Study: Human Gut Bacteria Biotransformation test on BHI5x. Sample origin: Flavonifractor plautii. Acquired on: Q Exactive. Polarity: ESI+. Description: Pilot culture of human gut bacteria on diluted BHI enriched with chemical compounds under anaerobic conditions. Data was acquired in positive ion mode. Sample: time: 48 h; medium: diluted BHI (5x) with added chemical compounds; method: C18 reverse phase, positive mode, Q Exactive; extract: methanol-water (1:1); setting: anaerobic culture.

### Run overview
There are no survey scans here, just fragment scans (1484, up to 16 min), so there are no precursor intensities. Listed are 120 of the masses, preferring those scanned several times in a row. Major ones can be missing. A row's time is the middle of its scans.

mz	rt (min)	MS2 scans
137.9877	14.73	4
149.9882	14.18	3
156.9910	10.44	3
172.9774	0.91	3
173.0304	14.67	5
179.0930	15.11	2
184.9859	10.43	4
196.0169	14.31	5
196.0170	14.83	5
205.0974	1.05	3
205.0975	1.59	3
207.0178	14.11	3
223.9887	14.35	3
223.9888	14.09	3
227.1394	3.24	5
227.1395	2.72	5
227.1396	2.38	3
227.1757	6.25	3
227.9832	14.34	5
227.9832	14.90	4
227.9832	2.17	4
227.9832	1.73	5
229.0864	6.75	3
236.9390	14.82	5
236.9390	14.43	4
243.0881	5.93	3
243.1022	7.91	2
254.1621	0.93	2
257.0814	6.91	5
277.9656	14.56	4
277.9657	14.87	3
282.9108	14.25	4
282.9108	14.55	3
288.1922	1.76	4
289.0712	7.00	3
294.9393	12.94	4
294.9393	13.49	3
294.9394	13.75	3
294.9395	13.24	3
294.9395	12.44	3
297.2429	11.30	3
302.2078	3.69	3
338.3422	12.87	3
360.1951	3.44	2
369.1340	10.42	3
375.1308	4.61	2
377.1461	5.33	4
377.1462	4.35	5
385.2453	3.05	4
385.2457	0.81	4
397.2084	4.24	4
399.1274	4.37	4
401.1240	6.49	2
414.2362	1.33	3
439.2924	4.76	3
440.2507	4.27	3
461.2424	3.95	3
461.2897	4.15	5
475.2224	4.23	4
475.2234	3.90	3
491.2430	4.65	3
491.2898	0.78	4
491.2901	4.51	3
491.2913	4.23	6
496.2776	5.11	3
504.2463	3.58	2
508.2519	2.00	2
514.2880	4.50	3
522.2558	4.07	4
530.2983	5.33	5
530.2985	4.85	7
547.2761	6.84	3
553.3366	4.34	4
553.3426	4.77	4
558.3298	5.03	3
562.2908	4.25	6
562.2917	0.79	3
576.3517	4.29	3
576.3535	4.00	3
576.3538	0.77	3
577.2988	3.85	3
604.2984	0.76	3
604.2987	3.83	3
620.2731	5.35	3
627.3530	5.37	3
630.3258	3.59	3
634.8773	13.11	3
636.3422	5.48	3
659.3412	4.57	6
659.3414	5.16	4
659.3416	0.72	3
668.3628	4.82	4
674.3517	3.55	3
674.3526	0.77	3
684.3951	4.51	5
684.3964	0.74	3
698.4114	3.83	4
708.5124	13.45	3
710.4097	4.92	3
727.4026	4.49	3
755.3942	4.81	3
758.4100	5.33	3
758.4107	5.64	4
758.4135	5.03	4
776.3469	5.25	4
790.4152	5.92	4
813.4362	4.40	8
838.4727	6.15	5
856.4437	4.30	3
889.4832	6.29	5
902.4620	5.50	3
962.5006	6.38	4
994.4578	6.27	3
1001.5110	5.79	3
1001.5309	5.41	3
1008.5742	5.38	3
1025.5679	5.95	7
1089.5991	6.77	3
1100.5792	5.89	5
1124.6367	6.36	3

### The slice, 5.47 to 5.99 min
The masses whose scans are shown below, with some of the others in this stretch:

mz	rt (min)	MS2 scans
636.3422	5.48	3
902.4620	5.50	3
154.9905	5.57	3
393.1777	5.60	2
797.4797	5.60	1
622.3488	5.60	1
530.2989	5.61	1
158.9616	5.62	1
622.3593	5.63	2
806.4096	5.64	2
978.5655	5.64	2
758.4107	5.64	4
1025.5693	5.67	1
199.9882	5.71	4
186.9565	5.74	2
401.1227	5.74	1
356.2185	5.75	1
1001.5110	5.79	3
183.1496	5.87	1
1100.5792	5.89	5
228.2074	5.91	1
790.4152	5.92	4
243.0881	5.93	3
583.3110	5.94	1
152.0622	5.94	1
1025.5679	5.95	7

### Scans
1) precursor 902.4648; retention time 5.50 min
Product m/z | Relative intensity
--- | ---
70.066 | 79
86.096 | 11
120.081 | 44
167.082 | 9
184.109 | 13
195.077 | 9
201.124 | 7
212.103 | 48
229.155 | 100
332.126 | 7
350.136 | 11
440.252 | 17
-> Tentatively CCC(C)C(NC(=O)C1CCCN1C(=O)C(CC(N)=O)NC(=O)C1CCCN1C(=O)C(NC(=O)C(CC(=O)O)NC(=O)C(CO)NC(=O)C(N)Cc1ccccc1)C(C)CC)C(=O)O or a related isomer (C42H63N9O13, [M+H]+). Class: Peptidomimetics.
Fragment ions: 70.066 C4H8N+; 86.096 C5H12N+; 120.081 C8H10N+; 167.082 C8H11N2O2+; 184.109 C8H14N3O2+; 195.077 C9H11N2O3+; 201.124 C9H17N2O3+; 212.103 C9H14N3O3+; 229.155 C11H21N2O3+; 332.126 C17H14N7O+
Structure candidates for C42H63N9O13 [M+H]+, most likely first: CCC(C)C(NC(=O)C1CCCN1C(=O)C(CC(N)=O)NC(=O)C1CCCN1C(=O)C(NC(=O)C(CC(=O)O)NC(=O)C(CO)NC(=O)C(N)Cc1ccccc1)C(C)CC)C(=O)O 28%; CCC(C)C(NC(=O)C(CC(=O)O)NC(=O)C(CO)NC(=O)C(N)Cc1ccccc1)C(=O)N1CCCC1C(=O)NC(CC(N)=O)C(=O)N1CCCC1C(=O)NC(CC(C)C)C(=O)O (in silico) 3%; other 69%

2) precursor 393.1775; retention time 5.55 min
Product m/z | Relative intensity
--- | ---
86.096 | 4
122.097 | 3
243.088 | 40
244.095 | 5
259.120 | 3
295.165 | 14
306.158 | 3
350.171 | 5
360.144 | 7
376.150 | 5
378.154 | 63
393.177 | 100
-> Likely Cc1cc2c(cc1C)N(CC(O)C(O)C(O)CO)c1[nH]c(=O)[nH]c(=O)c1N2C (C18H24N4O6, [M+H]+).
Fragment ions: 86.096 C5H12N+; 122.097 C8H12N+; 243.088 C12H11N4O2+; 259.120 C13H15N4O2+; 295.165 C15H23N2O4+ (loss of C3H2N2O2); 350.171 C17H24N3O5+ (loss of HNCO); 360.144 C17H20N4O5+•; 378.154 C17H22N4O6+•; 393.177 C18H25N4O6+ precursor
Structure candidates for C18H24N4O6 [M+H]+, most likely first: Cc1cc2c(cc1C)N(CC(O)C(O)C(O)CO)c1[nH]c(=O)[nH]c(=O)c1N2C 72%; other 28%

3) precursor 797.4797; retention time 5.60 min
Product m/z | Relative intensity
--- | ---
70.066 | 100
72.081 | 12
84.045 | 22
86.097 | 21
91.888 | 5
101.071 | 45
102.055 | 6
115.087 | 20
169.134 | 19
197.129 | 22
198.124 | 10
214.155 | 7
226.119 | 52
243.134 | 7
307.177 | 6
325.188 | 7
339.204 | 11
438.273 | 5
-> Likely formula C37H64N8O11 ([M+H]+, ion C37H65N8O11+).
Fragment ions: 70.066 C4H8N+; 72.081 C4H10N+; 84.045 C4H6NO+; 86.097 C5H12N+; 101.071 C4H9N2O+; 102.055 C4H8NO2+; 115.087 C5H11N2O+; 169.134 C9H17N2O+; 197.129 C10H17N2O2+; 198.124 C9H16N3O2+; 214.155 C10H20N3O2+; 226.119 C10H16N3O3+; 243.134 C11H19N2O4+; 307.177 C15H23N4O3+; 325.188 C15H25N4O4+

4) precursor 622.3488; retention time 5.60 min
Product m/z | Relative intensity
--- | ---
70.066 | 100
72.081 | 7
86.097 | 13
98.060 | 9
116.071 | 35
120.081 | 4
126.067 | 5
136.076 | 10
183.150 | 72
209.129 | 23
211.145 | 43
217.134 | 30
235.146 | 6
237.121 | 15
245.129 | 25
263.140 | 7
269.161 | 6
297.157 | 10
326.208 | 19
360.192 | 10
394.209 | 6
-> Small ions: 136.076 C8H10NO+, 116.071 C5H10NO2+, 98.060 C5H8NO+, 86.097 C5H12N+, 72.081 C4H10N+, 70.066 C4H8N+.

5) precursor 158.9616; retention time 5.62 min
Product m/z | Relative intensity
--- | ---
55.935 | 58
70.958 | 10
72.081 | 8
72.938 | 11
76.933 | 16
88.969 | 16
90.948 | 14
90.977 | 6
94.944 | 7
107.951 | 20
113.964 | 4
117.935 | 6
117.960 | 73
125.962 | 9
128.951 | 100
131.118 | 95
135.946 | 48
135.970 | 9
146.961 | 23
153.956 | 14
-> Likely salt cluster ion.

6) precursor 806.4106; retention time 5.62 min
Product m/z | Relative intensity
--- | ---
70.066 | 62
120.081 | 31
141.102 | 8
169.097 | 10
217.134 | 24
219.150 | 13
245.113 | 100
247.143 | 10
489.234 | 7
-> Likely CC(NC(=O)C(NC(=O)C(N)Cc1ccccc1)C(C)C)C(=O)N1CCCC1C(=O)NC(Cc1ccccc1)C(=O)N1CCCC1C(=O)NC(CCC(=O)O)C(=O)O or a close isomer (C41H55N7O10, [M+H]+). Class: Carboxylic acids and derivatives.
Fragment ions: 70.066 C4H8N+; 120.081 C8H10N+; 141.102 C7H13N2O+; 169.097 C8H13N2O2+; 217.134 C13H17N2O+; 219.150 C13H19N2O+; 245.113 C10H17N2O5+

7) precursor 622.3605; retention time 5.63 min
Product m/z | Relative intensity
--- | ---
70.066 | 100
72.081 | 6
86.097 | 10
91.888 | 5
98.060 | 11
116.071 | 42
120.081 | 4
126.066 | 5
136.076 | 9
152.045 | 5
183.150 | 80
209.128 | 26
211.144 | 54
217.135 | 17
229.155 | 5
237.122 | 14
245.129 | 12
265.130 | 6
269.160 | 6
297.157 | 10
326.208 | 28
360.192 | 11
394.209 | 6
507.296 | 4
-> Small ions: 152.045 C6H6N3O2+, 136.076 C8H10NO+, 126.066 C5H8N3O+, 116.071 C5H10NO2+, 98.060 C5H8NO+, 86.097 C5H12N+, 72.081 C4H10N+, 70.066 C4H8N+.

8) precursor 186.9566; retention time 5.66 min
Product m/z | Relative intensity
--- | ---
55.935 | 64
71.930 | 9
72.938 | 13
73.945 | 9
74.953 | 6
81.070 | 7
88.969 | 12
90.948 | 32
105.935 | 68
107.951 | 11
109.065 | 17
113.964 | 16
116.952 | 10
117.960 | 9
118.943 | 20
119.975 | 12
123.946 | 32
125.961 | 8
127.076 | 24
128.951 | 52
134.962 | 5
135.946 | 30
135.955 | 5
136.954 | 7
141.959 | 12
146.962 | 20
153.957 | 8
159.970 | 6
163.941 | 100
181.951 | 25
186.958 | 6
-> Likely inorganic or metal-containing ion.

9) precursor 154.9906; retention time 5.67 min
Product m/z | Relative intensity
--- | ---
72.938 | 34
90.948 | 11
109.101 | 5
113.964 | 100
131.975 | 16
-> Likely inorganic or metal-containing ion.

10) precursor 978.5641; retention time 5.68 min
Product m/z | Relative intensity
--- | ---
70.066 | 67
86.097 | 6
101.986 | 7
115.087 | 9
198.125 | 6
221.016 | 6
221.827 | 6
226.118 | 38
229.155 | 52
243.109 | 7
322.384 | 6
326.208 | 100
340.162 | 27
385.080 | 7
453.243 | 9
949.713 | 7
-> Best ion formula, uncertain: C45H76N11O13+.
Fragment ions: 70.066 C4H8N+; 86.097 C5H12N+; 115.087 C5H11N2O+; 221.016 C4H5N4O7+; 226.118 C10H16N3O3+; 229.155 C11H21N2O3+; 326.208 C16H28N3O4+; 340.162 C14H22N5O5+

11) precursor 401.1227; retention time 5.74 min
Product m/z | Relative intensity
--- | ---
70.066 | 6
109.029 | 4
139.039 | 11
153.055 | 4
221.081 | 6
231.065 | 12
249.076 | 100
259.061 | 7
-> Best ion formula, uncertain: C21H21O8+.
Fragment ions: 109.029 C6H5O2+; 139.039 C7H7O3+; 153.055 C8H9O3+; 221.081 C12H13O4+; 231.065 C13H11O4+; 249.076 C13H13O5+; 259.061 C14H11O5+
Structure candidates for C21H20O8 [M+H]+, most likely first: COc1cc(OC2OC(c3ccc(O)c(OC)c3)C3C(=O)C=C(O)C23)ccc1O 31%; bis(4-formyl-2-methoxyphenyl) pentanedioate, COc1cc(C=O)ccc1OC(=O)CCCC(=O)Oc1ccc(C=O)cc1OC 5%; other 64%

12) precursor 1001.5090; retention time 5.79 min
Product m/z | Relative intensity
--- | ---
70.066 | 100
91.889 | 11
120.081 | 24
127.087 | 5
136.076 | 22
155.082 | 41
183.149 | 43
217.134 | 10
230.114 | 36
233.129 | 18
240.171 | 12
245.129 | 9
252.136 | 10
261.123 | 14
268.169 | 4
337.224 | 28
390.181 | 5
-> Tentatively CCC(C)C(NC(=O)C1CCCN1C(=O)CNC(=O)C1CCCN1C(=O)C(Cc1ccccc1)NC(=O)C1CCCN1C(=O)C(N)Cc1ccc(O)cc1)C(=O)N1CCCC1C(=O)NC(CC(N)=O)C(=O)O or a related isomer (C50H68N10O12, [M+H]+).
Fragment ions: 70.066 C4H8N+; 120.081 C8H10N+; 127.087 C6H11N2O+; 136.076 C8H10NO+; 155.082 C7H11N2O2+; 183.149 C10H19N2O+; 217.134 C13H17N2O+; 230.114 C9H16N3O4+; 233.129 C13H17N2O2+; 240.171 C12H22N3O2+; 245.129 C14H17N2O2+; 252.136 C12H18N3O3+; 261.123 C14H17N2O3+; 337.224 C17H29N4O3+; 390.181 C23H24N3O3+
Structure candidates for C50H68N10O12 [M+H]+, most likely first: CCC(C)C(NC(=O)C1CCCN1C(=O)CNC(=O)C1CCCN1C(=O)C(Cc1ccccc1)NC(=O)C1CCCN1C(=O)C(N)Cc1ccc(O)cc1)C(=O)N1CCCC1C(=O)NC(CC(N)=O)C(=O)O 41%; other 59%

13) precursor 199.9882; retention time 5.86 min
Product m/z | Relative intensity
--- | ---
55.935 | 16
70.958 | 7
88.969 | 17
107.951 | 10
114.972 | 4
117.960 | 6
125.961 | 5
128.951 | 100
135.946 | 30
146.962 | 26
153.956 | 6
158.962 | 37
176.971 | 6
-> Likely inorganic or metal-containing ion.

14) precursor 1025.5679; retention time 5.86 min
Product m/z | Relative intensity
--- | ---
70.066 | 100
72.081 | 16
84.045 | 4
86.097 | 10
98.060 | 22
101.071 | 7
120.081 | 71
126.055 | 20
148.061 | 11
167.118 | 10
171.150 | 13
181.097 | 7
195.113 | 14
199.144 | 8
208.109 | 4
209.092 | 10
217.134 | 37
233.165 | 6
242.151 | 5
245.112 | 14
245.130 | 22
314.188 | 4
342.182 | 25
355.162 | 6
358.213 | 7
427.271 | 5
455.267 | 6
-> Best ion formula, uncertain: C50H77N10O13+.
Fragment ions: 70.066 C4H8N+; 72.081 C4H10N+; 84.045 C4H6NO+; 86.097 C5H12N+; 98.060 C5H8NO+; 101.071 C4H9N2O+; 120.081 C8H10N+; 126.055 C6H8NO2+; 148.061 C5H10NO4+; 167.118 C9H15N2O+; 171.150 C9H19N2O+; 181.097 C9H13N2O2+; 195.113 C10H15N2O2+; 199.144 C10H19N2O2+; 208.109 C10H14N3O2+; 209.092 C10H13N2O3+; 217.134 C13H17N2O+; 233.165 C14H21N2O+; 242.151 C11H20N3O3+; 245.130 C14H17N2O2+; 342.182 C19H24N3O3+; 355.162 C15H23N4O6+; 358.213 C20H28N3O3+

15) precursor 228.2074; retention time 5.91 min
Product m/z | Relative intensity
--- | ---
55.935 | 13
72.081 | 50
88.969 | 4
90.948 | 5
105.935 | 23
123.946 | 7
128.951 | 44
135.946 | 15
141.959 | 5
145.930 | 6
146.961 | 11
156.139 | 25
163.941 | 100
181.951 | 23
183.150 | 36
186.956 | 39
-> Best ion formula, uncertain: C12H26N3O+. A better scan would help confirm this. Much of the strong signal is not assigned to this ion.

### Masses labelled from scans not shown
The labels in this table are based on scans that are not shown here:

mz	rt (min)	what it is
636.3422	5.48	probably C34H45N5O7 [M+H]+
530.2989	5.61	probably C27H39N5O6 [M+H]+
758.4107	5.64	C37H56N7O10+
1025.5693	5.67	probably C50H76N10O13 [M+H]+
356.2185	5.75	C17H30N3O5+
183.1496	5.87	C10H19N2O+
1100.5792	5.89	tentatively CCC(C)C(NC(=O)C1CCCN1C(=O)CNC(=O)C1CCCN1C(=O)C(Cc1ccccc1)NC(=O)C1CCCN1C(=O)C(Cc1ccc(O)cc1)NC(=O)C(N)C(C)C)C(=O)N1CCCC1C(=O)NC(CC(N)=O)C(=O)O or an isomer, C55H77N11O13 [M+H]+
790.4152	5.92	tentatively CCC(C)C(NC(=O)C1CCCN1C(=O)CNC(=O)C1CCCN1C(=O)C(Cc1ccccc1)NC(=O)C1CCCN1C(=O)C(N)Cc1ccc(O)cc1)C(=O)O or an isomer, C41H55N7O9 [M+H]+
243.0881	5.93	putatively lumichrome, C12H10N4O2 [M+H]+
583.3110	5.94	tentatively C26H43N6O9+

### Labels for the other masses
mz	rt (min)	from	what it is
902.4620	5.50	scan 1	tentatively CCC(C)C(NC(=O)C1CCCN1C(=O)C(CC(N)=O)NC(=O)C1CCCN1C(=O)C(NC(=O)C(CC(=O)O)NC(=O)C(CO)NC(=O)C(N)Cc1ccccc1)C(C)CC)C(=O)O or an isomer, C42H63N9O13 [M+H]+
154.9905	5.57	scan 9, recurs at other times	probably an inorganic or metal-containing ion (perhaps background, or a peak's tail)
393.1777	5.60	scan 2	likely Cc1cc2c(cc1C)N(CC(O)C(O)C(O)CO)c1[nH]c(=O)[nH]c(=O)c1N2C, C18H24N4O6 [M+H]+
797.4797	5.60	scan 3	probably C37H64N8O11 [M+H]+
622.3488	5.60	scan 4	no label
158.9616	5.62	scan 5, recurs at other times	probably a salt cluster ion (perhaps background, or a peak's tail)
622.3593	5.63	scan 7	no label
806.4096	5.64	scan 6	likely CC(NC(=O)C(NC(=O)C(N)Cc1ccccc1)C(C)C)C(=O)N1CCCC1C(=O)NC(Cc1ccccc1)C(=O)N1CCCC1C(=O)NC(CCC(=O)O)C(=O)O or an isomer, C41H55N7O10 [M+H]+
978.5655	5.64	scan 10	tentatively C45H76N11O13+
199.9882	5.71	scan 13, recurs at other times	probably an inorganic or metal-containing ion (perhaps background, or a peak's tail)
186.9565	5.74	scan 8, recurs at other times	probably an inorganic or metal-containing ion (perhaps background, or a peak's tail)
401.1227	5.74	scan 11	tentatively C21H21O8+
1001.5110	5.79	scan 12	tentatively CCC(C)C(NC(=O)C1CCCN1C(=O)CNC(=O)C1CCCN1C(=O)C(Cc1ccccc1)NC(=O)C1CCCN1C(=O)C(N)Cc1ccc(O)cc1)C(=O)N1CCCC1C(=O)NC(CC(N)=O)C(=O)O or an isomer, C50H68N10O12 [M+H]+
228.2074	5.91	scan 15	tentatively C12H26N3O+ (the spectrum may be mixed)
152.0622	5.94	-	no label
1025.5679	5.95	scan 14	tentatively C50H77N10O13+